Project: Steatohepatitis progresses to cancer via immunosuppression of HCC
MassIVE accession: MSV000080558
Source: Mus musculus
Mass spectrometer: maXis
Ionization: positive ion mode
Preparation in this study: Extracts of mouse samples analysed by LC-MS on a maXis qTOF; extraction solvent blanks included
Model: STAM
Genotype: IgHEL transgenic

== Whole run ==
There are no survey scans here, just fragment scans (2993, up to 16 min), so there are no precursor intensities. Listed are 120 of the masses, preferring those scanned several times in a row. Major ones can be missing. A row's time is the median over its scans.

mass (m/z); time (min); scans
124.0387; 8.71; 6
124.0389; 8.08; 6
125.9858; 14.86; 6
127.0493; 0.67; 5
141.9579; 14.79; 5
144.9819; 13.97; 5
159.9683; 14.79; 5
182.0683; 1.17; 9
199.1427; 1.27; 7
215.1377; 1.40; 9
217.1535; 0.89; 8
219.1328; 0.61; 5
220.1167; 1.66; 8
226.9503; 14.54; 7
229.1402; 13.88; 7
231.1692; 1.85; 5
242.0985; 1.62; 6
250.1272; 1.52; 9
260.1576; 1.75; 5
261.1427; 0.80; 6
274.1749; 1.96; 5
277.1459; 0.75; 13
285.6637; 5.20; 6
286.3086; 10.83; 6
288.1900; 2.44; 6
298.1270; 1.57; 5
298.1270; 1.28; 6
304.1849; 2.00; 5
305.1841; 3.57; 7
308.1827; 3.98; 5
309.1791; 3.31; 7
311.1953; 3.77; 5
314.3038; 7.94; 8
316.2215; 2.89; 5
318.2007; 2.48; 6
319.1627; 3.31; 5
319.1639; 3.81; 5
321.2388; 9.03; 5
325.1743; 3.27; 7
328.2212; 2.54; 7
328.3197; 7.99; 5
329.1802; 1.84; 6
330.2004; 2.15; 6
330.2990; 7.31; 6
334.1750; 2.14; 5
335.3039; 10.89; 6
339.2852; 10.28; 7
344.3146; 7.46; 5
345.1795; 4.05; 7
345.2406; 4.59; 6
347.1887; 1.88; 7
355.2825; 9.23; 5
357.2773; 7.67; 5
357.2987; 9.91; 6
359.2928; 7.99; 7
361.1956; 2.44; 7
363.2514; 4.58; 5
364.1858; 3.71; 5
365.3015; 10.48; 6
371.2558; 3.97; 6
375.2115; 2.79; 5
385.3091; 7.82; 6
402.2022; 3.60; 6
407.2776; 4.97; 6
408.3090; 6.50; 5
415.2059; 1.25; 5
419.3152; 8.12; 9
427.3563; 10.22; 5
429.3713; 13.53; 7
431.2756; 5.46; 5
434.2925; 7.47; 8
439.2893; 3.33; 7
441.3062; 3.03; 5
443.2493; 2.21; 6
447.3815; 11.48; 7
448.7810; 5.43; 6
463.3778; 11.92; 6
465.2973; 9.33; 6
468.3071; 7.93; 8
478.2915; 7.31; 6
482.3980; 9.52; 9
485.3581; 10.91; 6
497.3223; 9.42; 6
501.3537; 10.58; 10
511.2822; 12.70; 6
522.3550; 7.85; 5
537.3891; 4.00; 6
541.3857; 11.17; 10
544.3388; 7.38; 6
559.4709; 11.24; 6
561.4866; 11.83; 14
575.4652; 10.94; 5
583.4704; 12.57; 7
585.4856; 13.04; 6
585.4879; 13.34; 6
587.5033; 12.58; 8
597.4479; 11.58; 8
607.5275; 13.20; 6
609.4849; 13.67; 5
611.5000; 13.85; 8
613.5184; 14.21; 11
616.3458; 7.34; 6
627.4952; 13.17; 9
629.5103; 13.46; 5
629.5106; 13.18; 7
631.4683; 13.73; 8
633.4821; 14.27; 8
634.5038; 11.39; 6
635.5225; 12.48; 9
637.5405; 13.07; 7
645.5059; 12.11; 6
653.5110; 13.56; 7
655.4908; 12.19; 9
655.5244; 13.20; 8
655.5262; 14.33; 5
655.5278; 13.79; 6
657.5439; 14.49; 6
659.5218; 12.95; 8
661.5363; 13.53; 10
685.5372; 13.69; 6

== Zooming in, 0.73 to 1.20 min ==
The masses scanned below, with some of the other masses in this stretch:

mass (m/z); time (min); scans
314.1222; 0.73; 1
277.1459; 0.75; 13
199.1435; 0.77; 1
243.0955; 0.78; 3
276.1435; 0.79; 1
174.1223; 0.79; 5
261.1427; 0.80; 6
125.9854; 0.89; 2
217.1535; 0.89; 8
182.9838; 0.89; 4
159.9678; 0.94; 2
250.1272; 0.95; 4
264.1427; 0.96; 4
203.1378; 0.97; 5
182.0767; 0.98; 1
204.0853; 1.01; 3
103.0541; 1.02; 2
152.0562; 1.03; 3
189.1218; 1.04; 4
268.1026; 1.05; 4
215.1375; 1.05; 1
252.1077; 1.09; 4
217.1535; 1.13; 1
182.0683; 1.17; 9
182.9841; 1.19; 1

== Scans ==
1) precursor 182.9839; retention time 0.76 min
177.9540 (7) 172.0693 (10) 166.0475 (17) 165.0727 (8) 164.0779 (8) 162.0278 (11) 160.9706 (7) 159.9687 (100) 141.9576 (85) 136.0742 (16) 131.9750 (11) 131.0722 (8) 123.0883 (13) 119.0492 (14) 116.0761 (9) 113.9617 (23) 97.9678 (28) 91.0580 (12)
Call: Reads as inorganic or metal-containing ion.

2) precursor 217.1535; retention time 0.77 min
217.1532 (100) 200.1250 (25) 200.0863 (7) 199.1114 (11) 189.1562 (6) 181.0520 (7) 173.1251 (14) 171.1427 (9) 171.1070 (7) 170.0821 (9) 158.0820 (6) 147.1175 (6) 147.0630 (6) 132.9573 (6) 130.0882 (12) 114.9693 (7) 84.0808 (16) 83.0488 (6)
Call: Best ion formula, uncertain: C10H21N2O3+. This scan alone may not settle the call.

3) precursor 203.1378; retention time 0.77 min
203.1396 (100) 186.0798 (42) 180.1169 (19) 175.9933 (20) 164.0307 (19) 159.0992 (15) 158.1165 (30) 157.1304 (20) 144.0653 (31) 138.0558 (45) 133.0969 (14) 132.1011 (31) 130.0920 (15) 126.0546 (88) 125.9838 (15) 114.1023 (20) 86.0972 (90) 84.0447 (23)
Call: Best ion formula, uncertain: C9H19N2O3+.
Fragment ions: 203.1396 = C9H19N2O3+ (precursor) | 158.1165 = C8H16NO2+ | 144.0653 = C6H10NO3+ | 133.0969 = C5H13N2O2+ | 132.1011 = C6H14NO2+ | 126.0546 = C6H8NO2+ | 86.0972 = C5H12N+ | 84.0447 = C4H6NO+

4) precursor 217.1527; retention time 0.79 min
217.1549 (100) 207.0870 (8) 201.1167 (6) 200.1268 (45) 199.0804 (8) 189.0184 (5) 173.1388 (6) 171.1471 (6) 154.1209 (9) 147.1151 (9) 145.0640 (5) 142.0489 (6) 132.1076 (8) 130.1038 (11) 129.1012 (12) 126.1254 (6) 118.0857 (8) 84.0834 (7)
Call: Best ion formula, uncertain: C10H21N2O3+. This scan alone may not settle the call.

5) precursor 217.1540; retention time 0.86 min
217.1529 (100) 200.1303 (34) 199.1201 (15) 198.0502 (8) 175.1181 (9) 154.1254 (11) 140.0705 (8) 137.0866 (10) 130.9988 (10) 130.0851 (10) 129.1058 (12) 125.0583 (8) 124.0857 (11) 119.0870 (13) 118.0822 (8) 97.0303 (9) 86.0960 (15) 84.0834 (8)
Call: Best ion formula, uncertain: C10H21N2O3+. This scan alone may not settle the call.

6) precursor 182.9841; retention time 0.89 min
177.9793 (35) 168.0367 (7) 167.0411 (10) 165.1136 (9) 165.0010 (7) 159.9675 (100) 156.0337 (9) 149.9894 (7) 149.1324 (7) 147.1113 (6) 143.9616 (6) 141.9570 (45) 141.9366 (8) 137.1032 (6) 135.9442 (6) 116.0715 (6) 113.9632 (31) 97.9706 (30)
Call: Reads as inorganic or metal-containing ion.

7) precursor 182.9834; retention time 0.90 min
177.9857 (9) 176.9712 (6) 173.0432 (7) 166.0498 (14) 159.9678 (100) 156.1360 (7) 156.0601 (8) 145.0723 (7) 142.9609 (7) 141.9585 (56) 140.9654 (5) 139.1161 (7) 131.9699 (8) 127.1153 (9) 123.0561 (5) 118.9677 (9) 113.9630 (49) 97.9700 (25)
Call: Reads as inorganic or metal-containing ion.

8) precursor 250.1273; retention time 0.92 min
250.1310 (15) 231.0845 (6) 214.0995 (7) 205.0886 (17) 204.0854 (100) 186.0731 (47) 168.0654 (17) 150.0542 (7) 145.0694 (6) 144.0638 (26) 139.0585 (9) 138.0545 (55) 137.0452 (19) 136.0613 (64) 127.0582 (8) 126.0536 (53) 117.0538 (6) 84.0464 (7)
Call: [M+H]+ of C10H19NO6; best candidate, uncertain: CCOC1OC(CO)C(O)C(O)C1NC(C)=O. Class: Organooxygen compounds.
Fragment ions: 204.0854 = C8H14NO5+ | 168.0654 = C8H10NO3+ | 150.0542 = C8H8NO2+ | 144.0638 = C6H10NO3+ | 138.0545 = C7H8NO2+ | 137.0452 = C4H9O5+ | 126.0536 = C6H8NO2+ | 117.0538 = C5H9O3+
Ranked candidates for C10H19NO6 [M+H]+: CCOC1OC(CO)C(O)C(O)C1NC(C)=O: 64% | COC1OC(CO)C(O)C(OC)C1NC(C)=O: 4% | none of these: 32%

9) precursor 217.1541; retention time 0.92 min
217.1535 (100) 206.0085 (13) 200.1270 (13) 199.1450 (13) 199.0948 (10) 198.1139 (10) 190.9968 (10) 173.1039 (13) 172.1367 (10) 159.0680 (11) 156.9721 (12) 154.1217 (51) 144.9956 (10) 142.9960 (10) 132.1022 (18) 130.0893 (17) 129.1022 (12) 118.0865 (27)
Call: C10H21N2O3+; most likely C10H20N2O3 as [M+H]+. No structure assigned.

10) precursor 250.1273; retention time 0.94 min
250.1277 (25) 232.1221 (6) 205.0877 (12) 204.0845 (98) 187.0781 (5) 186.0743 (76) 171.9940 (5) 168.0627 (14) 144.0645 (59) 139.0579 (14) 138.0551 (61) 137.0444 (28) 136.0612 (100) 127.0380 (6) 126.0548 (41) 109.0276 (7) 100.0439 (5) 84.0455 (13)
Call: [M+H]+ of C10H19NO6; best candidate, uncertain: CCOC1OC(CO)C(O)C(O)C1NC(C)=O. Class: Organooxygen compounds.
Fragment ions: 250.1277 = C10H20NO6+ (precursor) | 204.0845 = C8H14NO5+ | 186.0743 = C8H12NO4+ | 144.0645 = C6H10NO3+ | 138.0551 = C7H8NO2+ | 137.0444 = C4H9O5+ | 136.0612 = C4H10NO4+ | 127.0380 = C6H7O3+ | 126.0548 = C6H8NO2+ | 109.0276 = C6H5O2+
Ranked candidates for C10H19NO6 [M+H]+: CCOC1OC(CO)C(O)C(O)C1NC(C)=O: 64% | COC1OC(CO)C(O)C(OC)C1NC(C)=O: 4% | none of these: 32%

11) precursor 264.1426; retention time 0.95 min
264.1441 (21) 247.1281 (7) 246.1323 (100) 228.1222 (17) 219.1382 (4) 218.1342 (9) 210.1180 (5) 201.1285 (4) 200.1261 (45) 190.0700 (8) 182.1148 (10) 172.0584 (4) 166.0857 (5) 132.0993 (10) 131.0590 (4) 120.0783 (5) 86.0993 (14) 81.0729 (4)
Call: C11H22NO6+; most likely C11H21NO6 as [M+H]+. No structure assigned. Class: Carboxylic acids and derivatives. This scan alone may not settle the call.
Fragment ions: 264.1441 = C11H22NO6+ (precursor) | 246.1323 = C11H20NO5+ | 228.1222 = C11H18NO4+ | 200.1261 = C10H18NO3+ | 190.0700 = C7H12NO5+ | 166.0857 = C9H12NO2+
Ranked candidates for C11H21NO6 [M+H]+: CC(C)CC(NCC(=O)C(O)C(O)CO)C(=O)O: 17% | CC(C)CC(NCC1(O)OCC(O)C1O)C(=O)O (in silico): 5% | none of these: 78%

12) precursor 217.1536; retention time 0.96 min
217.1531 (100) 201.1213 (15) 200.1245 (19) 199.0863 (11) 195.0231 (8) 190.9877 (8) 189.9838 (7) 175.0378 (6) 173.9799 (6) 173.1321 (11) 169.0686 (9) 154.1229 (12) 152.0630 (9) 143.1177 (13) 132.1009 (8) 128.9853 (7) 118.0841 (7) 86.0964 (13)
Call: Composition C10H21N2O3+; not identified further. This scan alone may not settle the call.

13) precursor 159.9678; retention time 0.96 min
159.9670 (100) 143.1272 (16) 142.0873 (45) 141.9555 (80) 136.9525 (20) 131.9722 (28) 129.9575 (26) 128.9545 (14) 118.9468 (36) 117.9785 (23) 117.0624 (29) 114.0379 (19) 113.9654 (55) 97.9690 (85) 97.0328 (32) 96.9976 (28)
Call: Neutral losses: CO to 131.9722, CH2O to 129.9575.

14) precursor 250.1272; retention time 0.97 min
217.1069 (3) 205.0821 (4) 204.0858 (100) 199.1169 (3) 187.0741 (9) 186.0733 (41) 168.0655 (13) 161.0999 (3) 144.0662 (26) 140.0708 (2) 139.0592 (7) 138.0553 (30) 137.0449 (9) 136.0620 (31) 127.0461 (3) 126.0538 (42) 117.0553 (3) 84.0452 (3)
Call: [M+H]+ of C10H19NO6; best candidate, uncertain: CCOC1OC(CO)C(O)C(O)C1NC(C)=O. Class: Organooxygen compounds.
Fragment ions: 204.0858 = C8H14NO5+ | 168.0655 = C8H10NO3+ | 144.0662 = C6H10NO3+ | 138.0553 = C7H8NO2+ | 137.0449 = C4H9O5+ | 126.0538 = C6H8NO2+
Ranked candidates for C10H19NO6 [M+H]+: CCOC1OC(CO)C(O)C(O)C1NC(C)=O: 64% | COC1OC(CO)C(O)C(OC)C1NC(C)=O: 4% | none of these: 32%

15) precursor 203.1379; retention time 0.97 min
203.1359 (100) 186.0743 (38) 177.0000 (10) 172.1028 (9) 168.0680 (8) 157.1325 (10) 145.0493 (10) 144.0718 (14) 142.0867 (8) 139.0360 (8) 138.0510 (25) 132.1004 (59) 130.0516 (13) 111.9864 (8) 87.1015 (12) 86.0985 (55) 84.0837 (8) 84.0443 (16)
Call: Neutral losses: CH2O2 to 157.1325. Small ions: 142.0867 C7H12NO2+, 84.0443 C4H6NO+. Possible markers: 84.0443 (glutamate or glutamine fragment).

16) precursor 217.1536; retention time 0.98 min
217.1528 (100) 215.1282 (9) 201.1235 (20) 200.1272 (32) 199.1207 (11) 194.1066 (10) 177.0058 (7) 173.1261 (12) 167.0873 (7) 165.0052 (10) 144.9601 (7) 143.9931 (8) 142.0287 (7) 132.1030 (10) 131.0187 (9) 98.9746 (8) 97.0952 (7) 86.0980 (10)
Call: Best ion formula, uncertain: C10H21N2O3+.

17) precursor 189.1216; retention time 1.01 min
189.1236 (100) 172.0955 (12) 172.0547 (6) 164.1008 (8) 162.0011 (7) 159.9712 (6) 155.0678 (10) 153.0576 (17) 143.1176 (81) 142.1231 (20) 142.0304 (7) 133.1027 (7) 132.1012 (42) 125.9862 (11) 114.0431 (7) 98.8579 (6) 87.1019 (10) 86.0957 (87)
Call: C8H17N2O3+; most likely C8H16N2O3 as [M+H]+. No structure assigned. Class: Carboxylic acids and derivatives. This scan alone may not settle the call.
Fragment ions: 189.1236 = C8H17N2O3+ (precursor) | 172.0955 = C8H14NO3+ | 143.1176 = C7H15N2O+ | 132.1012 = C6H14NO2+ | 86.0957 = C5H12N+
Ranked candidates for C8H16N2O3 [M+H]+: Gly-Leu, CC(C)CC(NC(=O)CN)C(=O)O: 24% | Gly-Ile, CCC(C)C(NC(=O)CN)C(=O)O: 24% | 2-[(2-aminoacetyl)amino]-3,3-dimethylbutanoic acid, CC(C)(C)C(NC(=O)CN)C(=O)O: 3% | none of these: 49%

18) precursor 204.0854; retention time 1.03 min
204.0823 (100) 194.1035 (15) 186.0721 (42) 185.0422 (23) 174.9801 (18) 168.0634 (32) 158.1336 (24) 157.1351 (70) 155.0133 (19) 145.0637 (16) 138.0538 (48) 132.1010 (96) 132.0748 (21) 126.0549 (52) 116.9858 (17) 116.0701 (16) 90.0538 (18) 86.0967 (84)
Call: Neutral losses: 2 H2O to 168.0634. Small ions: 116.0701 C5H10NO2+, 90.0538 C3H8NO2+, 86.0967 C5H12N+. Possible markers: 86.0967 (leucine or isoleucine immonium).

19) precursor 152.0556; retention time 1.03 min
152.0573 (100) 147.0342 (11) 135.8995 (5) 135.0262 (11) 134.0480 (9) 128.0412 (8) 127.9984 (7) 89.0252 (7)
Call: Composition C5H6N5O+; not identified further. This scan alone may not settle the call.

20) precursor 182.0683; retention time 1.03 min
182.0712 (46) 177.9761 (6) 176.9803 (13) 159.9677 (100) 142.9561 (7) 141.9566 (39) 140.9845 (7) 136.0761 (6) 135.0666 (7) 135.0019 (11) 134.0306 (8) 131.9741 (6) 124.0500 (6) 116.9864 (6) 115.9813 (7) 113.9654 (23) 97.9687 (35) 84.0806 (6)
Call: Small ions: 136.0761 C8H10NO+.

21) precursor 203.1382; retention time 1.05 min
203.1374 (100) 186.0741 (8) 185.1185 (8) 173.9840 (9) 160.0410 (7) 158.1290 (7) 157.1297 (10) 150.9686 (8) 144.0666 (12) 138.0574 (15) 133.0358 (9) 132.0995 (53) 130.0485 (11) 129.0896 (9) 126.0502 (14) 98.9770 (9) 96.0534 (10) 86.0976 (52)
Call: C9H19N2O3+; most likely C9H18N2O3 as [M+H]+. No structure assigned.

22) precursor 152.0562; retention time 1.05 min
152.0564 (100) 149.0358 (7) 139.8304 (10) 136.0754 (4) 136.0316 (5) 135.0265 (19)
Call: Best ion formula, uncertain: C5H6N5O+.

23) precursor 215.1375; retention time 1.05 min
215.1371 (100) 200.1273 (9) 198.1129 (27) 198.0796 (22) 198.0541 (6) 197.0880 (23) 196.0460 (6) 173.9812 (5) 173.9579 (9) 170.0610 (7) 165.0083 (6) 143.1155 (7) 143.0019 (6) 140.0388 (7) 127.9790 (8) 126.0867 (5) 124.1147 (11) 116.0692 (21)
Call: Best ion formula, uncertain: C10H19N2O3+. This scan alone may not settle the call.

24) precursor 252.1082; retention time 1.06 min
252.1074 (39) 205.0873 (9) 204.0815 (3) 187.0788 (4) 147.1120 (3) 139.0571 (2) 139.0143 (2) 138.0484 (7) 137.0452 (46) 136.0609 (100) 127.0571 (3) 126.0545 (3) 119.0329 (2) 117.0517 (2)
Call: [M+H]+ of C10H13N5O3; best candidate, uncertain: Deoxyadenosine, Nc1ncnc2c1ncn2C1CC(O)C(CO)O1.
Fragment ions: 252.1074 = C10H14N5O3+ (precursor) | 137.0452 = C5H5N4O+ | 136.0609 = C5H6N5+
Ranked candidates for C10H13N5O3 [M+H]+: Deoxyadenosine, Nc1ncnc2c1ncn2C1CC(O)C(CO)O1: 57% | 5'-deoxyadenosine, CC1OC(n2cnc3c(N)ncnc32)C(O)C1O: 4% | cordycepin, Nc1ncnc2c1ncn2C1OC(CO)CC1O: 4% | none of these: 35%

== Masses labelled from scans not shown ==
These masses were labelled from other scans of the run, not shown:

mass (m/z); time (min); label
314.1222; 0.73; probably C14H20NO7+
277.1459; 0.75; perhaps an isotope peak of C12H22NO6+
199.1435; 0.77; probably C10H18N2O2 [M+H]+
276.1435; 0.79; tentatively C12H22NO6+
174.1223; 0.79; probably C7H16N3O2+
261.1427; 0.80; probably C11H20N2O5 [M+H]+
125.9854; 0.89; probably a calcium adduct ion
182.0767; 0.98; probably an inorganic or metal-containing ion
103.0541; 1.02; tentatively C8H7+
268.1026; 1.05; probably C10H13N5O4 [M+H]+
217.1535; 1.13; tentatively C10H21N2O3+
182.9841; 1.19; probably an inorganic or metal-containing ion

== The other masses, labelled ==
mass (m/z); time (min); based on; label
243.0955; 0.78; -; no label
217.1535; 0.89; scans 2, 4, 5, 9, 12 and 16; probably C10H20N2O3 [M+H]+
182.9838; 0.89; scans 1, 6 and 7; probably an inorganic or metal-containing ion
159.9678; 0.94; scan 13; no label
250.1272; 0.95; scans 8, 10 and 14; tentatively CCOC1OC(CO)C(O)C(O)C1NC(C)=O, C10H19NO6 [M+H]+
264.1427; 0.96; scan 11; probably C11H21NO6 [M+H]+
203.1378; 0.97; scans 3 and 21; probably C9H18N2O3 [M+H]+
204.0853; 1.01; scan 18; no label
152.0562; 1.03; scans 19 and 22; probably C5H6N5O+
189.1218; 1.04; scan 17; probably C8H16N2O3 [M+H]+
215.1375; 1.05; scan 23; tentatively C10H19N2O3+
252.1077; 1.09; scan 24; tentatively Deoxyadenosine, C10H13N5O3 [M+H]+
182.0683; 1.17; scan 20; no label